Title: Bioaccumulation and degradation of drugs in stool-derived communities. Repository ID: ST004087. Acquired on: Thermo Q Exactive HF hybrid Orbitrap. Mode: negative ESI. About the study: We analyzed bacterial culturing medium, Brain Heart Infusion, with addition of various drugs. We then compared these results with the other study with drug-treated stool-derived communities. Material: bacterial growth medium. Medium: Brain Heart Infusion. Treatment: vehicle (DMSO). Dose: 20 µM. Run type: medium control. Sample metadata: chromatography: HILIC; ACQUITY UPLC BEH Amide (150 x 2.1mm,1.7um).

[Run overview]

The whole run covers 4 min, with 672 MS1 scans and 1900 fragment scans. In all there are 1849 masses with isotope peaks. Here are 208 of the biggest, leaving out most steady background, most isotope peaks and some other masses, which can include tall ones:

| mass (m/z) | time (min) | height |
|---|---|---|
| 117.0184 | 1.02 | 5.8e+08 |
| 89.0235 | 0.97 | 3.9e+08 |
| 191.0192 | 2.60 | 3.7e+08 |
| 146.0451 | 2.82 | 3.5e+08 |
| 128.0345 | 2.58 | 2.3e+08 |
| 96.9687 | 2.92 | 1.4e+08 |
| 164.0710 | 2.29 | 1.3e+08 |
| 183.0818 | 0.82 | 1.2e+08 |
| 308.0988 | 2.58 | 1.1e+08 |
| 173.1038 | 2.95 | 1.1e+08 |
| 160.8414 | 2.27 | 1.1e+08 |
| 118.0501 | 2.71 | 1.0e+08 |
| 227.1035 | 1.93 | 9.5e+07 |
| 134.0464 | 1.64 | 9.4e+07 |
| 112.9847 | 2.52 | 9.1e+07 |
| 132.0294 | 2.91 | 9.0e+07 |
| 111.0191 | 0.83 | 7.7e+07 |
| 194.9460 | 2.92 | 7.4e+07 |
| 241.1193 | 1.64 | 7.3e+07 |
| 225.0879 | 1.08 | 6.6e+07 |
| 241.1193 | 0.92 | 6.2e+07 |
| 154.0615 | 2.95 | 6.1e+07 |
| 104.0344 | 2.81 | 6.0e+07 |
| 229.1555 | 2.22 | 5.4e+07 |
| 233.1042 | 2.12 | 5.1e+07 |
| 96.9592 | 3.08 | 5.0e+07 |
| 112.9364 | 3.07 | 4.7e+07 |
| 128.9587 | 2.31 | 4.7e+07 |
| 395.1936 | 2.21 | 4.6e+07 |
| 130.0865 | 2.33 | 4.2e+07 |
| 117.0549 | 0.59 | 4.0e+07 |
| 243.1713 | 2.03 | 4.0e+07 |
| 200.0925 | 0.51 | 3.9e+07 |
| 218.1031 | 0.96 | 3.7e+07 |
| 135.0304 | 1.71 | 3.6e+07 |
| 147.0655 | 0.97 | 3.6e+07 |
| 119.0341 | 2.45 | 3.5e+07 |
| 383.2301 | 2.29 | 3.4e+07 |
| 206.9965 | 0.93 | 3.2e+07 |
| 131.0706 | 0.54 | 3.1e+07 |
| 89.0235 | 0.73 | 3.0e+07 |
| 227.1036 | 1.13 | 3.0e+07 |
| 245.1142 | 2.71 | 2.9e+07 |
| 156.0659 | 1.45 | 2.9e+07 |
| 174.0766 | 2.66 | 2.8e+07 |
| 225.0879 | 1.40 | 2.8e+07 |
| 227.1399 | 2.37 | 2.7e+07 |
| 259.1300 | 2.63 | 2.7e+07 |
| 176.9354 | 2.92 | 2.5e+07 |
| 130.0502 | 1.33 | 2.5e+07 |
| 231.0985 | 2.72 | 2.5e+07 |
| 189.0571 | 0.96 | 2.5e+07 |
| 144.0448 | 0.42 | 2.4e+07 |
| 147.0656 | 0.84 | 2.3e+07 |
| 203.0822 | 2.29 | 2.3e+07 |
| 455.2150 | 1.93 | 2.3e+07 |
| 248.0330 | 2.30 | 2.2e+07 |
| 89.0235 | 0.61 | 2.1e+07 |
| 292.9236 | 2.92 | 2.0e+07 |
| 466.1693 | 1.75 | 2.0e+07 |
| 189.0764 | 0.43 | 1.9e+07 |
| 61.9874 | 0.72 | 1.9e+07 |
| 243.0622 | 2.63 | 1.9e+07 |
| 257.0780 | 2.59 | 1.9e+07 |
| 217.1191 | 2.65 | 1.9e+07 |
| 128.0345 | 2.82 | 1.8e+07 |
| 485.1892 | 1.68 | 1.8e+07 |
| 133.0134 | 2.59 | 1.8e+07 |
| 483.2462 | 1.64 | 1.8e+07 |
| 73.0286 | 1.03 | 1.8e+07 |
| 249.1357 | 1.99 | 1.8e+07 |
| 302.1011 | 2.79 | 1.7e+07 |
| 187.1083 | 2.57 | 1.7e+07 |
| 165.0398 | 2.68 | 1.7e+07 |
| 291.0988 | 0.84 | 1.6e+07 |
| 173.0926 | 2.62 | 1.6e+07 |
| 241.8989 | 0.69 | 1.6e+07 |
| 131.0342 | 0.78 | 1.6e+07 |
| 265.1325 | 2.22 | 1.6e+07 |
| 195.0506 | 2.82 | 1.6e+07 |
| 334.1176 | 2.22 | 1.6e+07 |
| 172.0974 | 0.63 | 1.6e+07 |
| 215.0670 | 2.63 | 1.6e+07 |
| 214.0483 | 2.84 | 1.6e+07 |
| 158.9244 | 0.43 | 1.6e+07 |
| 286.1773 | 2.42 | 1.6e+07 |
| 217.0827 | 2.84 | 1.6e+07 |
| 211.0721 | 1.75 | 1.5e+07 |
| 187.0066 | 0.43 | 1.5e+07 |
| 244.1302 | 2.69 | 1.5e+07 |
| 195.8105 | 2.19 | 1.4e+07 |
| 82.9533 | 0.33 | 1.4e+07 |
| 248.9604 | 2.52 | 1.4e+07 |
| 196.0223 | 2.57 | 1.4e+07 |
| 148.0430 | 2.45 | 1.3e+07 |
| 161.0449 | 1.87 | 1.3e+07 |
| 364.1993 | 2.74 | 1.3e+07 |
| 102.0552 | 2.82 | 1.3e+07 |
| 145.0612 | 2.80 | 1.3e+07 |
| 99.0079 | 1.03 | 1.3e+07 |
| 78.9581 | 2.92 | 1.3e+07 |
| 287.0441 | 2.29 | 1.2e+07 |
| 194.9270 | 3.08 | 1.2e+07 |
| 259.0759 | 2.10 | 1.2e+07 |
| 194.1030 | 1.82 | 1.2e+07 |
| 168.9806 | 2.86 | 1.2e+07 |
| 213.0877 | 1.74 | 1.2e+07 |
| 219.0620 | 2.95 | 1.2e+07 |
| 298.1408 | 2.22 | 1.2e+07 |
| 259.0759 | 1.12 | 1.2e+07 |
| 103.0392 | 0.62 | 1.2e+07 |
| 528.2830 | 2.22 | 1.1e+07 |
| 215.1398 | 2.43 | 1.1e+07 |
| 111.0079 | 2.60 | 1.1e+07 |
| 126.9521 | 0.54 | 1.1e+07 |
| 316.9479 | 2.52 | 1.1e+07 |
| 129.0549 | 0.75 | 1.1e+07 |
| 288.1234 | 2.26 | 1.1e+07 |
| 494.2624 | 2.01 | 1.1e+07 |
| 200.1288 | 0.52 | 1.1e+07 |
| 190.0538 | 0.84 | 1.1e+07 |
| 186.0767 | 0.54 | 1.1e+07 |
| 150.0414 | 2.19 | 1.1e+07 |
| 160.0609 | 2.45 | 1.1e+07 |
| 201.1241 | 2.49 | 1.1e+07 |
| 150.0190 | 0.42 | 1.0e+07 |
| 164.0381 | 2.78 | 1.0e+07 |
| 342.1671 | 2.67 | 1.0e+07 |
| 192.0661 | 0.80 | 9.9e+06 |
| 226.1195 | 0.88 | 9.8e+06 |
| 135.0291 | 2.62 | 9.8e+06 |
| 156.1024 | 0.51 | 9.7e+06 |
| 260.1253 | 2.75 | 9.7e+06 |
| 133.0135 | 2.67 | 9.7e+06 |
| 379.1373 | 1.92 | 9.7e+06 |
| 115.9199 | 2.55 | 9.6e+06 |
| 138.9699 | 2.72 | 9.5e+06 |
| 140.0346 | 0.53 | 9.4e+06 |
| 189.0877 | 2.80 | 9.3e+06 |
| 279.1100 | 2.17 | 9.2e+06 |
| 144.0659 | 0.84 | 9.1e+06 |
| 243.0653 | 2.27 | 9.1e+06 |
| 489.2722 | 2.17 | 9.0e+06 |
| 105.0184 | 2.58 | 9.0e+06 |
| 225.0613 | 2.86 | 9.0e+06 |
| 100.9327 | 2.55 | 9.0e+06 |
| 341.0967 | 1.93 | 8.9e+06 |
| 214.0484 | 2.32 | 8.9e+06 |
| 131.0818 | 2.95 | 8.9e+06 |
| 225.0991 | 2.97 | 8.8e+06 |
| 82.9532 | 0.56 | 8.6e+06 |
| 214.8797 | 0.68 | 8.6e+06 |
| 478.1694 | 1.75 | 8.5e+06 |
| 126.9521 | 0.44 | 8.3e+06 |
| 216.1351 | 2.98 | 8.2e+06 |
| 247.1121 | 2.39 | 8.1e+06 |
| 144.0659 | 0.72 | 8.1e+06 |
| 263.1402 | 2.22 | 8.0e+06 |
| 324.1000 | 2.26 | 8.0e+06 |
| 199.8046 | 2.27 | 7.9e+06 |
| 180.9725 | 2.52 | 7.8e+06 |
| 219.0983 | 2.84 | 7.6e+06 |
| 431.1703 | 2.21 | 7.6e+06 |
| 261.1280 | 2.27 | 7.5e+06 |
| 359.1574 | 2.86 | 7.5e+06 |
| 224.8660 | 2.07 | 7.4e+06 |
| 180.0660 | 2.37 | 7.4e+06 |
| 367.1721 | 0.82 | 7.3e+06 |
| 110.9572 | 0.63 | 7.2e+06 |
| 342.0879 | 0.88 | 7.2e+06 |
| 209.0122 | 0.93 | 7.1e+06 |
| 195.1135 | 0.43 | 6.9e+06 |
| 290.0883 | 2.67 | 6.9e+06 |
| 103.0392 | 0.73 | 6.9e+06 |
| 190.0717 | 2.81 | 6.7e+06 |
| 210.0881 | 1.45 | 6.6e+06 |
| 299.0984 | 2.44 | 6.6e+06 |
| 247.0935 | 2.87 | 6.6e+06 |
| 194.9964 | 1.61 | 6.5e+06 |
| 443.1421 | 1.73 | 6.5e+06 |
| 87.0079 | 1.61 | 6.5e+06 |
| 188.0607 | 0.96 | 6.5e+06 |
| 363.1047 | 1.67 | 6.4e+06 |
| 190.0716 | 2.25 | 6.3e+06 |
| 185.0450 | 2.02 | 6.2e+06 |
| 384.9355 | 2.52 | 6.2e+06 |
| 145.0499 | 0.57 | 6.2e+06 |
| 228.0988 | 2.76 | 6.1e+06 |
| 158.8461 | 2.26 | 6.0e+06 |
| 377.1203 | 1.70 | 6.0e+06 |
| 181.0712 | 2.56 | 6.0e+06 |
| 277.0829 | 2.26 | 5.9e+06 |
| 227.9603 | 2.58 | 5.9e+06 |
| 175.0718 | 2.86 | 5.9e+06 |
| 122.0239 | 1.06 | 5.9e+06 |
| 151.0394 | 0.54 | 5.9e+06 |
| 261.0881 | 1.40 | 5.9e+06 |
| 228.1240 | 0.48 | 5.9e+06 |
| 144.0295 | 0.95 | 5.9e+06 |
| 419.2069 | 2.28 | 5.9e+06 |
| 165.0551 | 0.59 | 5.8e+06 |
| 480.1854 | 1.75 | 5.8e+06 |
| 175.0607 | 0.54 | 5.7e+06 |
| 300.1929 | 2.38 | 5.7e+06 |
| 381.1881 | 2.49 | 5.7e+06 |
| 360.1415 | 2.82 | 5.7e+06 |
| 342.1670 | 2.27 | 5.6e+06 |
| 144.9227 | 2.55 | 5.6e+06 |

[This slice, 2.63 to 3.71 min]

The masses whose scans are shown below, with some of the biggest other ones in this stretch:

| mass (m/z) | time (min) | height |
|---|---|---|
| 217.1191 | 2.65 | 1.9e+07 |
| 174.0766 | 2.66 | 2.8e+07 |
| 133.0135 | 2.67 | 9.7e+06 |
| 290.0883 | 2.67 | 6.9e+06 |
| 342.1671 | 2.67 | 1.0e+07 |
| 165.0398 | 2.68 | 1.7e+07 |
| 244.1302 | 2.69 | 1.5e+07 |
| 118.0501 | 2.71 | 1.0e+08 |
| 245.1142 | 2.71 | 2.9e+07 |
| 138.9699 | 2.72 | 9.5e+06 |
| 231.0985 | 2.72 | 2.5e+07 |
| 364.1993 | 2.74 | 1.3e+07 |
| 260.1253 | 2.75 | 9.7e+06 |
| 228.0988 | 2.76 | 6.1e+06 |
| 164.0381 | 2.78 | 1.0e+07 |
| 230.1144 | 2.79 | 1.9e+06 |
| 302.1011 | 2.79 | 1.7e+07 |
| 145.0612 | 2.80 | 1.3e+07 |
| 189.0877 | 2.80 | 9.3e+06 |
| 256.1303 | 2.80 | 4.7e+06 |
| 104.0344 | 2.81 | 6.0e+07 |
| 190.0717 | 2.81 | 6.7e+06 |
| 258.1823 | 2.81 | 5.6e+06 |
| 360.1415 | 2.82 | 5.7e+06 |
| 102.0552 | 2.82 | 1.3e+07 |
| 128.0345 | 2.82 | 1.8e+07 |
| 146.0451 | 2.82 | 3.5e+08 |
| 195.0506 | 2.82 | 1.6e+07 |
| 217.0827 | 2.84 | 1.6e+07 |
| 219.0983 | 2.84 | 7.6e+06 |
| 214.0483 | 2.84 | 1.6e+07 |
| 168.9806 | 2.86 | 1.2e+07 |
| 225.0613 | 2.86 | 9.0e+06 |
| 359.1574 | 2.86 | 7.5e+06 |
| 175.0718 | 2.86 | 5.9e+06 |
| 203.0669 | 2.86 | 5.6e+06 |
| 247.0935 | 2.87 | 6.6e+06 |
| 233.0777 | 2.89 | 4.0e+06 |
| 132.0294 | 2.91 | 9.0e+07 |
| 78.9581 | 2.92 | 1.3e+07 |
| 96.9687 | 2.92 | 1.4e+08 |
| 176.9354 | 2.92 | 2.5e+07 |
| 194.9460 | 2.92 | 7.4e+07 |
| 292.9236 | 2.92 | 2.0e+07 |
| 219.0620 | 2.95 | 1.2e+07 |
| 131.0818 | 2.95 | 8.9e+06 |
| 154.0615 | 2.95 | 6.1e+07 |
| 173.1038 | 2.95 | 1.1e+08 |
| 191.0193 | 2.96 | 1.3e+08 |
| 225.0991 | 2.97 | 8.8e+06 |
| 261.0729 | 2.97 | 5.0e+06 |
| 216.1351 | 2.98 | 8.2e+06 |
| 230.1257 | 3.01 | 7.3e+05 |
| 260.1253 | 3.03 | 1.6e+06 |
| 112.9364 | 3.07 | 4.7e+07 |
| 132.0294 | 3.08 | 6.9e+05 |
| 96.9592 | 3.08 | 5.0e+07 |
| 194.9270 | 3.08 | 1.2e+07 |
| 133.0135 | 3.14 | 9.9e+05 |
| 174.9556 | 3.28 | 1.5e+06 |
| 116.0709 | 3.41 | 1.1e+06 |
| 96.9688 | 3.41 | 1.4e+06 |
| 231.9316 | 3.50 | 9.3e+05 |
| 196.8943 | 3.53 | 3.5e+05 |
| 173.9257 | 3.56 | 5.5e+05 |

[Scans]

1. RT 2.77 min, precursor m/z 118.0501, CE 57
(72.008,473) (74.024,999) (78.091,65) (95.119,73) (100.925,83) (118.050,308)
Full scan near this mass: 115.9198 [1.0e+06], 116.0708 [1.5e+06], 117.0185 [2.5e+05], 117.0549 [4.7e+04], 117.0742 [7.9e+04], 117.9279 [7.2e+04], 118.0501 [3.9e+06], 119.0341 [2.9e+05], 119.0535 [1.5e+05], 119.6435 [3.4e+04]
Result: [M-H]- of C4H9NO3: threonine, CC(O)C(N)C(=O)O. Class: Carboxylic acids and derivatives.
Chance of each structure for C4H9NO3 [M-H]-: threonine, CC(O)C(N)C(=O)O 93% | none of these 7%
Assigned peaks: 72.008: C2H2NO2- | 74.024: C2H4NO2- glycinate | 118.050: C4H8NO3- precursor

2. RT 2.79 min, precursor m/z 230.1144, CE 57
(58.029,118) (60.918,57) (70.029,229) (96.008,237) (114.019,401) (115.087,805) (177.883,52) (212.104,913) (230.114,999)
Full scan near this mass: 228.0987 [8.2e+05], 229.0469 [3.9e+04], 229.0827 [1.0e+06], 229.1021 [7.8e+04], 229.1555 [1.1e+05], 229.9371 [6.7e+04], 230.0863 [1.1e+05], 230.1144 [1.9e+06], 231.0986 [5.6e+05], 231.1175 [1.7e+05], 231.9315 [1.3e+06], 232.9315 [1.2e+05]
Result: Composition C9H16N3O4-; not identified further. Class: Carboxylic acids and derivatives.
Assigned peaks: 58.029: C2H4NO- | 70.029: C3H4NO- | 96.008: C4H2NO2- | 114.019: C4H4NO3- | 115.087: C5H11N2O- | 212.104: C9H14N3O3- | 230.114: C9H16N3O4- precursor

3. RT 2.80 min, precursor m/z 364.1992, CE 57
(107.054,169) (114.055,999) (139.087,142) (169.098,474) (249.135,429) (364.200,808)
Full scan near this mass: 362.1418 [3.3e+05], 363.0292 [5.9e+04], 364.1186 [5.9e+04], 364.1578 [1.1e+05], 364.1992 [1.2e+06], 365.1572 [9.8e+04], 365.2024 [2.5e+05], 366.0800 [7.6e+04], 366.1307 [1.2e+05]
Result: Composition C17H26N5O4-; not identified further.
Assigned peaks: 114.055: C5H8NO2- | 139.087: C7H11N2O- | 169.098: C8H13N2O2- | 364.200: C17H26N5O4- precursor

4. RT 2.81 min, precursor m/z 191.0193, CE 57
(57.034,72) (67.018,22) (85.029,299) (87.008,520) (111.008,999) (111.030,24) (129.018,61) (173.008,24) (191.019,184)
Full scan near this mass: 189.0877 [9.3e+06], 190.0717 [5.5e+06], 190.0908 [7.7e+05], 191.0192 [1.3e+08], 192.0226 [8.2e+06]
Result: C6H8O7, seen as [M-H]-. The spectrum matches Citric acid, O=C(O)CC(O)(CC(=O)O)C(=O)O (MSI level 2). A positional isomer or stereoisomer could give the same spectrum.
Assigned peaks: 57.034: C3H5O- | 85.029: C4H5O2- | 87.008: C3H3O3- | 111.008: C5H3O3- | 129.018: C5H5O4- | 173.008: C6H5O6- | 191.019: C6H7O7- precursor

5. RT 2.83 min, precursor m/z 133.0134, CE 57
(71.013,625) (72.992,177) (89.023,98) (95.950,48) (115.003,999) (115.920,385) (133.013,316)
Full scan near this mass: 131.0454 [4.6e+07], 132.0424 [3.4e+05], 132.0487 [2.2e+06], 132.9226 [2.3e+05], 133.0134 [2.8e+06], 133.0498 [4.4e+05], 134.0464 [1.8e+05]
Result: Composition C4H5O5-; not identified further.
Assigned peaks: 71.013: C3H3O2- | 72.992: C2HO3- | 89.023: C3H5O3- | 115.003: C4H3O4- | 133.013: C4H5O5- precursor

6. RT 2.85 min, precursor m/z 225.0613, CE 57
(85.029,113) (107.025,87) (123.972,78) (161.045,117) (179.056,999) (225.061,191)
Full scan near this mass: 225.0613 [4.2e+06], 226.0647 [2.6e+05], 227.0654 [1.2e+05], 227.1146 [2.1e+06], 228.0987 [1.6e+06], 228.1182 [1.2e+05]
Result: Composition C7H13O8-; not identified further.
Assigned peaks: 85.029: C4H5O2- | 161.045: C6H9O5- | 179.056: C6H11O6- | 225.061: C7H13O8- precursor

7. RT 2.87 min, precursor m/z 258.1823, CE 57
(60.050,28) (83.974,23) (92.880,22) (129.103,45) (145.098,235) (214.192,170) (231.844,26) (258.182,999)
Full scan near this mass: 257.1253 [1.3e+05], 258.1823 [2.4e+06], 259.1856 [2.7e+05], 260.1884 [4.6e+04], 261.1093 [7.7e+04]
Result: C12H24N3O3-; most likely C12H25N3O3 as [M-H]-. No structure assigned. Class: Carboxylic acids and derivatives.
Chance of each structure for C12H25N3O3 [M-H]-: isoleucyl-lysine, CCC(C)C(N)C(=O)NC(CCCCN)C(=O)O 19% | leucyllysine, CC(C)CC(N)C(=O)NC(CCCCN)C(=O)O 12% | 2-amino-6-(6-aminohexanoylamino)hexanoic acid, NCCCCCC(=O)NCCCCC(N)C(=O)O 4% | none of these 65%
Assigned peaks: 129.103: C6H13N2O- | 145.098: C6H13N2O2- | 214.192: C11H24N3O- | 258.182: C12H24N3O3- precursor

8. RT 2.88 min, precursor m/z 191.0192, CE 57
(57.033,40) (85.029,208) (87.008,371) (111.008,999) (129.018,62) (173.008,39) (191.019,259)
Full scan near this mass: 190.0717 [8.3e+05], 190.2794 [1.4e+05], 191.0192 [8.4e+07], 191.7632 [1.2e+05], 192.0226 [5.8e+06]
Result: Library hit: Citric acid; C6H8O7; [M-H]-; C(=O)(O)CC(O)(CC(=O)O)C(=O)O. (Organic acids and derivatives > Carboxylic acids and derivatives).
Assigned peaks: 57.033: C3H5O- | 85.029: C4H5O2- | 87.008: C3H3O3- | 111.008: C5H3O3- | 129.018: C5H5O4- | 173.008: C6H5O6- | 191.019: C6H7O7- precursor

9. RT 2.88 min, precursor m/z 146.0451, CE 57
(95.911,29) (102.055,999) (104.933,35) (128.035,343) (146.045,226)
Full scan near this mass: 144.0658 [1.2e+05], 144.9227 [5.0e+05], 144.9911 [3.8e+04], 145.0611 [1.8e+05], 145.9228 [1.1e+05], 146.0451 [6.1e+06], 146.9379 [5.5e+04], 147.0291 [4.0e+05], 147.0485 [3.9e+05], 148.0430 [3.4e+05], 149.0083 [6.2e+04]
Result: Composition C5H8NO4-; not identified further. Class: Carboxylic acids and derivatives. Possibly formed in the source.
Assigned peaks: 102.055: C4H8NO2- | 128.035: C5H6NO3- | 146.045: C5H8NO4- precursor

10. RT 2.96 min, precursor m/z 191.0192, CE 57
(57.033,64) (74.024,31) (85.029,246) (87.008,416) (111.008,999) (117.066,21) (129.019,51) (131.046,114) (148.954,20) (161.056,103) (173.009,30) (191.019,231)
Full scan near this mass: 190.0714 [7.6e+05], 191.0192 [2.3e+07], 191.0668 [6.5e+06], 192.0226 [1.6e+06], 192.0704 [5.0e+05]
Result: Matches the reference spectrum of Citric acid. Formula C6H8O7, ion [M-H]-, structure O=C(O)CC(O)(CC(=O)O)C(=O)O.
Assigned peaks: 57.033: C3H5O- | 85.029: C4H5O2- | 87.008: C3H3O3- | 111.008: C5H3O3- | 129.019: C5H5O4- | 173.009: C6H5O6- | 191.019: C6H7O7- precursor

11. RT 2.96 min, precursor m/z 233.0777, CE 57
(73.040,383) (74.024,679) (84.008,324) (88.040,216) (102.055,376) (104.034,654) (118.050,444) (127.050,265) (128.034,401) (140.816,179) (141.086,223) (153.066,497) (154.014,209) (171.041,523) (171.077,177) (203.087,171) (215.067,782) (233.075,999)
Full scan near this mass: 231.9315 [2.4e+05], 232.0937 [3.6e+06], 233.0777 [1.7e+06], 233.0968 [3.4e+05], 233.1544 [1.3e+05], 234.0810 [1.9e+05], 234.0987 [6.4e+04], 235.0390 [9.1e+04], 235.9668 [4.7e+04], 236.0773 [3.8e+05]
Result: C8H13N2O6-; most likely C8H14N2O6 as [M-H]-. No structure assigned. Class: Carboxylic acids and derivatives.
Chance of each structure for C8H14N2O6 [M-H]-: aspartylthreonine, CC(O)C(NC(=O)C(N)CC(=O)O)C(=O)O 35% | H-glu-ser-oh, NC(CCC(=O)O)C(=O)NC(CO)C(=O)O 4% | beta-aspartyl-threonine, CC(O)C(NC(=O)CC(N)C(=O)O)C(=O)O 3% | none of these 58%
Assigned peaks: 73.040: C2H5N2O- | 74.024: C2H4NO2- | 84.008: C3H2NO2- | 88.040: C3H6NO2- | 102.055: C4H8NO2- | 104.034: C3H6NO3- | 118.050: C4H8NO3- | 127.050: C5H7N2O2- | 128.034: C5H6NO3- | 153.066: C7H9N2O2- | 154.014: C6H4NO4- | 171.041: C6H7N2O4- | 171.077: C7H11N2O3- | 215.067: C8H11N2O5- | 233.075: C8H13N2O6- precursor

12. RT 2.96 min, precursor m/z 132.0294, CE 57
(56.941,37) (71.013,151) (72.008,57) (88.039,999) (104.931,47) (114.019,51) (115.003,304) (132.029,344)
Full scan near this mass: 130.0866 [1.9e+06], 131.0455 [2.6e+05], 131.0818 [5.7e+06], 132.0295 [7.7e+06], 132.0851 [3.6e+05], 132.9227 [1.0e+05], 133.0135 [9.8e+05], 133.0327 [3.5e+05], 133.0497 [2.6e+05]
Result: Composition C4H6NO4-; not identified further. Class: Carboxylic acids and derivatives. Possibly formed in the source.
Assigned peaks: 71.013: C3H3O2- | 72.008: C2H2NO2- | 88.039: C3H6NO2- | 114.019: C4H4NO3- | 115.003: C4H3O4- | 132.029: C4H6NO4- precursor

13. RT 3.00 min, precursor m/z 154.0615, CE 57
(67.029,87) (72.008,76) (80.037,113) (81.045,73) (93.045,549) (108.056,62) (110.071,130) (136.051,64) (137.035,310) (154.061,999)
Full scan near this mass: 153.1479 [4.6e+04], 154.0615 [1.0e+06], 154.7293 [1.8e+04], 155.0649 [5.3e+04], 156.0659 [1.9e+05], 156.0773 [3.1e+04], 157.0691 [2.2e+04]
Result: Level 2: histidine | C6H9N3O2 | [M-H]- | NC(Cc1cnc[nH]1)C(=O)O.
Assigned peaks: 67.029: C3H3N2- | 72.008: C2H2NO2- | 81.045: C4H5N2- | 93.045: C5H5N2- | 108.056: C5H6N3- | 110.071: C5H8N3- | 136.051: C6H6N3O- | 137.035: C6H5N2O2- | 154.061: C6H8N3O2- precursor

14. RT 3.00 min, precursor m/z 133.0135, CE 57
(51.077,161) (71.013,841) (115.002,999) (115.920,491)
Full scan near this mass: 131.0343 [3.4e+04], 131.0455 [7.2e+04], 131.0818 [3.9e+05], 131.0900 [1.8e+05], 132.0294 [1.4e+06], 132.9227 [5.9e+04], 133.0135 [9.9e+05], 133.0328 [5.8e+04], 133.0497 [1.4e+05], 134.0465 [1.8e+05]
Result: Composition C4H5O5-; not identified further.
Assigned peaks: 71.013: C3H3O2- | 115.002: C4H3O4-

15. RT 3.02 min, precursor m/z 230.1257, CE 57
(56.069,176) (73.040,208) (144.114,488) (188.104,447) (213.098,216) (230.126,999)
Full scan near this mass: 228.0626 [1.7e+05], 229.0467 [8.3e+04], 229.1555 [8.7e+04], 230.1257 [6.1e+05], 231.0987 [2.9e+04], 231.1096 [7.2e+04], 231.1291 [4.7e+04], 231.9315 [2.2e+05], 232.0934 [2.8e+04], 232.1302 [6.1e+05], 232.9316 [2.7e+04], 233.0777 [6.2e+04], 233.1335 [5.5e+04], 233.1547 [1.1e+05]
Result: Composition C8H16N5O3-; not identified further.
Assigned peaks: 73.040: C2H5N2O- | 144.114: C6H14N3O- | 188.104: C7H14N3O3- | 213.098: C8H13N4O3- | 230.126: C8H16N5O3- precursor

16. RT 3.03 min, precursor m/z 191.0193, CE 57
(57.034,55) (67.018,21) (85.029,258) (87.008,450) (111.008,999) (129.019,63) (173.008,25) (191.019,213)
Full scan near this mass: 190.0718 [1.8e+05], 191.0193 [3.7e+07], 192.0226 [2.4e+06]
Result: C6H8O7, seen as [M-H]-. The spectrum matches Citric acid, O=C(O)CC(O)(CC(=O)O)C(=O)O (MSI level 2). Belongs to Carboxylic acids and derivatives.
Assigned peaks: 57.034: C3H5O- | 67.018: C4H3O- | 85.029: C4H5O2- | 87.008: C3H3O3- | 111.008: C5H3O3- | 129.019: C5H5O4- | 173.008: C6H5O6- | 191.019: C6H7O7- precursor

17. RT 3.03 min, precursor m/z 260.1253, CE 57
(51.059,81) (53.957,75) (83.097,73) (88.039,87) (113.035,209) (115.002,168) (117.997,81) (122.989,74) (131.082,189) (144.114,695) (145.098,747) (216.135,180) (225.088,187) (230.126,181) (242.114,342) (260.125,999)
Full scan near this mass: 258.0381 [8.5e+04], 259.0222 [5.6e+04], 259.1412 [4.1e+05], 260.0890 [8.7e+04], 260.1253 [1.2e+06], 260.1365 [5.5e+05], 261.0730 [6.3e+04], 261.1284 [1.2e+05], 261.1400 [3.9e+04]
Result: C10H18N3O5-; most likely C10H19N3O5 as [M-H]-. No structure assigned.
Assigned peaks: 88.039: C3H6NO2- | 113.035: C4H5N2O2- | 115.002: C4H3O4- | 131.082: C5H11N2O2- | 144.114: C6H14N3O- | 145.098: C6H13N2O2- | 216.135: C9H18N3O3- | 225.088: C10H13N2O4- | 242.114: C10H16N3O4- | 260.125: C10H18N3O5- precursor

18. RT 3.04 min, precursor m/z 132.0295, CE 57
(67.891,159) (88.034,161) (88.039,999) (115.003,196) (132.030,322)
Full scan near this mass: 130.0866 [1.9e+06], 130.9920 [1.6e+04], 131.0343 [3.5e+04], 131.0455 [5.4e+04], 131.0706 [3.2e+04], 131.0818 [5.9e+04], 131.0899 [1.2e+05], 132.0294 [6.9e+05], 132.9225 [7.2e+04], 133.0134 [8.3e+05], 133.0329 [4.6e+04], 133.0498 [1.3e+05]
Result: Composition C4H6NO4-; not identified further. Possibly formed in the source.
Assigned peaks: 88.039: C3H6NO2- | 115.003: C4H3O4- | 132.030: C4H6NO4- precursor

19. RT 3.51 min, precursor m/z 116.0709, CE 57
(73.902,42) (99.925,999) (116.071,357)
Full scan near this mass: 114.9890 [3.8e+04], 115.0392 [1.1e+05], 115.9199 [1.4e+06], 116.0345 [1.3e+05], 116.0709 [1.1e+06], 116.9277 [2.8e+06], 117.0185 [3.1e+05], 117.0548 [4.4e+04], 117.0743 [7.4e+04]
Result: Tentative composition C5H10NO2-. A better scan would help confirm this. The spectrum may be mixed.

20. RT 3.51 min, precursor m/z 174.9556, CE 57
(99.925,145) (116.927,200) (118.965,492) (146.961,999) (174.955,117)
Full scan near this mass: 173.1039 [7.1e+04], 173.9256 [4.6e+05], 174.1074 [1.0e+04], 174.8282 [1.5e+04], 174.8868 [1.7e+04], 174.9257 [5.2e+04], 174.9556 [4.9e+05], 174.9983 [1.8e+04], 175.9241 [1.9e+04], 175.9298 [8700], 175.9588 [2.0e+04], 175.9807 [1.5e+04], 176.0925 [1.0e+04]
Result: Probably not a sample metabolite as such: calcium adduct ion, CaC3H3O6-.

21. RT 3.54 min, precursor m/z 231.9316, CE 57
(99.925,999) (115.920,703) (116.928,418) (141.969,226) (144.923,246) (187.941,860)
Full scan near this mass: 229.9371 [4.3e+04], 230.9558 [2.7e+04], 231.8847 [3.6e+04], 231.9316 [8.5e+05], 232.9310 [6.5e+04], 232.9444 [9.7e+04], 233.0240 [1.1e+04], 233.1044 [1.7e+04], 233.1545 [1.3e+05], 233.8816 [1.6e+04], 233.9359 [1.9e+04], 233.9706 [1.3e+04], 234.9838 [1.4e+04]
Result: Likely inorganic or metal-containing ion.

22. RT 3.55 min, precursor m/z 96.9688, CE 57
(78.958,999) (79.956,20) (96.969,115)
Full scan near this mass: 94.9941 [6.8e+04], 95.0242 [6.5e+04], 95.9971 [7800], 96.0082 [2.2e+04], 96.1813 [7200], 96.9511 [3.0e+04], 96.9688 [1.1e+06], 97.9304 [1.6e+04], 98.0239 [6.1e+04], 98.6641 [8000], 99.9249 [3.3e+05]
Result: Tentative composition CH2ClO3-. A better scan would help confirm this.
Assigned peaks: 78.958: CClO2- | 96.969: CH2ClO3- precursor

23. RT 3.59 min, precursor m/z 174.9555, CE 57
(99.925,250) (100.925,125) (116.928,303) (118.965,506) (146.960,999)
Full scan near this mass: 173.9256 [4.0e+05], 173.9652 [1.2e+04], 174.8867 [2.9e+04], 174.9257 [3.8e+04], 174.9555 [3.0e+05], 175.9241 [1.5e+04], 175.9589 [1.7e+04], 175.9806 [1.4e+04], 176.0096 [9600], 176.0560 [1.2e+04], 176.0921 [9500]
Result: Likely inorganic or metal-containing ion.

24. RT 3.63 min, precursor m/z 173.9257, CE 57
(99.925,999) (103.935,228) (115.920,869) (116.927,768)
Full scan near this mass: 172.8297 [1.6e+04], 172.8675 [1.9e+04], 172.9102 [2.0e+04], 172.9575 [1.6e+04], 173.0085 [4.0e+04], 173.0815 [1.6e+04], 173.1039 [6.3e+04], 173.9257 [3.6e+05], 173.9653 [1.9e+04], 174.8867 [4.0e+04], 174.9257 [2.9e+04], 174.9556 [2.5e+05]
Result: Likely metal adduct ion.

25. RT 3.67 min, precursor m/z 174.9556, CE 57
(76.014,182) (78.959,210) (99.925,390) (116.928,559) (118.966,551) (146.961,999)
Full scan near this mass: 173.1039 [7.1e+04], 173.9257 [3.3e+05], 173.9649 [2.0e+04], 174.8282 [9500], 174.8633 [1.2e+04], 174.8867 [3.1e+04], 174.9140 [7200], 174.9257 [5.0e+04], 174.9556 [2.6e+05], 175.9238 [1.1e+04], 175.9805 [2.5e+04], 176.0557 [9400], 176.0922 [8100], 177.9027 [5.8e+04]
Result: Likely inorganic or metal-containing ion.

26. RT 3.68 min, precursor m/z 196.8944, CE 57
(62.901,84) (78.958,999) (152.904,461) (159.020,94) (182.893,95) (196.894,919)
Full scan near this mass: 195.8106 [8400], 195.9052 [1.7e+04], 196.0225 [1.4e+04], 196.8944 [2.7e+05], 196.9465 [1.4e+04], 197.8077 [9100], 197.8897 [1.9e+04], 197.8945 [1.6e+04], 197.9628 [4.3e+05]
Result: Likely inorganic or metal-containing ion.

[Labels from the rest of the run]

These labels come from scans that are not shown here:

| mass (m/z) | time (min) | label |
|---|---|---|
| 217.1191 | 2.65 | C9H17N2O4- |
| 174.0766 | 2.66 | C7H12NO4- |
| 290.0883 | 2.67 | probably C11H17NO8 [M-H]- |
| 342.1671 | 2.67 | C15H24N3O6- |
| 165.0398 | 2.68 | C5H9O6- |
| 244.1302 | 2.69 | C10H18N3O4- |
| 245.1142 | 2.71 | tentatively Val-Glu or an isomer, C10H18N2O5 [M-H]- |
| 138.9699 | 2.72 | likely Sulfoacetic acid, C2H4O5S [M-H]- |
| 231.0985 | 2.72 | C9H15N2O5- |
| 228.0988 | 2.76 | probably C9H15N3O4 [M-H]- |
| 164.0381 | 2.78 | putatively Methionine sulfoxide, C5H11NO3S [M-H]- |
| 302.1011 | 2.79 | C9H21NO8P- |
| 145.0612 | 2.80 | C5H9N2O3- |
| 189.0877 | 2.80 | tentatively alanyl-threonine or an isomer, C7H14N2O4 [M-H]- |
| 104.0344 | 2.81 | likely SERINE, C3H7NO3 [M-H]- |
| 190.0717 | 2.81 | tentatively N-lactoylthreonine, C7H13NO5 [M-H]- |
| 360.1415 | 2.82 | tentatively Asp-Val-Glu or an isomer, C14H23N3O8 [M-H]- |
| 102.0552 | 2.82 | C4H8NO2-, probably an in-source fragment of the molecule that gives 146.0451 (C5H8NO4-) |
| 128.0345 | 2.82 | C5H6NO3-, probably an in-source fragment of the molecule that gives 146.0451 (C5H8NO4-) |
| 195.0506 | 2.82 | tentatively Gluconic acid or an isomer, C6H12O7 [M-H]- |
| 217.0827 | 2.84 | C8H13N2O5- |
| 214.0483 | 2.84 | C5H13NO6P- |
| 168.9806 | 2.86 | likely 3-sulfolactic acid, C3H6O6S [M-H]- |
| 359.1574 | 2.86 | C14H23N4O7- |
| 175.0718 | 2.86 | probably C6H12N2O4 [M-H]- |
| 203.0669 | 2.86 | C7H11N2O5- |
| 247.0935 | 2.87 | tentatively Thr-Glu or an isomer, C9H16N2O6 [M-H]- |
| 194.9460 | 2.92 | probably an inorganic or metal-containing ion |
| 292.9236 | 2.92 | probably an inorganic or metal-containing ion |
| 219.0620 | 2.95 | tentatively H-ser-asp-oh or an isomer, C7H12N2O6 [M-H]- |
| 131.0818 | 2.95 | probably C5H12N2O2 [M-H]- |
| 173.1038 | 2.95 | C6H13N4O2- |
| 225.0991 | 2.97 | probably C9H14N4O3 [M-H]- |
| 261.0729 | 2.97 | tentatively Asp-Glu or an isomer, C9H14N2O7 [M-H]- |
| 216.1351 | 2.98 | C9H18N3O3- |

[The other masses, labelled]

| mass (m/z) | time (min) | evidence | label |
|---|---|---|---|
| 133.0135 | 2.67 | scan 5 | C4H5O5- |
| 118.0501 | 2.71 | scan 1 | threonine, C4H9NO3 [M-H]- |
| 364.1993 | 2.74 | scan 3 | C17H26N5O4- |
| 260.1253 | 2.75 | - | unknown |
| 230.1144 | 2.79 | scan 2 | C9H16N3O4- |
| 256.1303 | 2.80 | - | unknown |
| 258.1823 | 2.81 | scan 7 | probably C12H25N3O3 [M-H]- |
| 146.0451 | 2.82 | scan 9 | C5H8NO4- |
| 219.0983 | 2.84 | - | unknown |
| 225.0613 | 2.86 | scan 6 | C7H13O8- |
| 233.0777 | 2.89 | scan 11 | probably C8H14N2O6 [M-H]- |
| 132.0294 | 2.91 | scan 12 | C4H6NO4- |
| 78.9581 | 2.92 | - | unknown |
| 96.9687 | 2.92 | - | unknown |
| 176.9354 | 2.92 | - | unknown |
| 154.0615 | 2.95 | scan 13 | putatively histidine, C6H9N3O2 [M-H]- |
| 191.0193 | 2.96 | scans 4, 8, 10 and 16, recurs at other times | putatively Citric acid, C6H8O7 [M-H]- (perhaps background, or a peak's tail) |
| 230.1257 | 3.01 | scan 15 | C8H16N5O3- |
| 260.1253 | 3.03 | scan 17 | probably C10H19N3O5 [M-H]- |
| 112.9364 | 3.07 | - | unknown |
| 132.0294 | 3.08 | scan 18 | C4H6NO4- |
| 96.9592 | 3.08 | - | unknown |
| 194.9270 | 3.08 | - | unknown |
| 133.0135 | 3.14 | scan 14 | C4H5O5- |
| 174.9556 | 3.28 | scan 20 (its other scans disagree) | probably a calcium adduct ion |
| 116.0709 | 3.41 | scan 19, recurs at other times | tentatively C5H10NO2- (the spectrum may be mixed) (perhaps background, or a peak's tail) |
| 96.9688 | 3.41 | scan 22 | tentatively CH2ClO3- |
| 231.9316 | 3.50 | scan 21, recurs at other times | probably an inorganic or metal-containing ion (perhaps background, or a peak's tail) |
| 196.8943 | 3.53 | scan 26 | probably an inorganic or metal-containing ion |
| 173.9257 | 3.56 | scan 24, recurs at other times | probably a metal adduct ion (perhaps background, or a peak's tail) |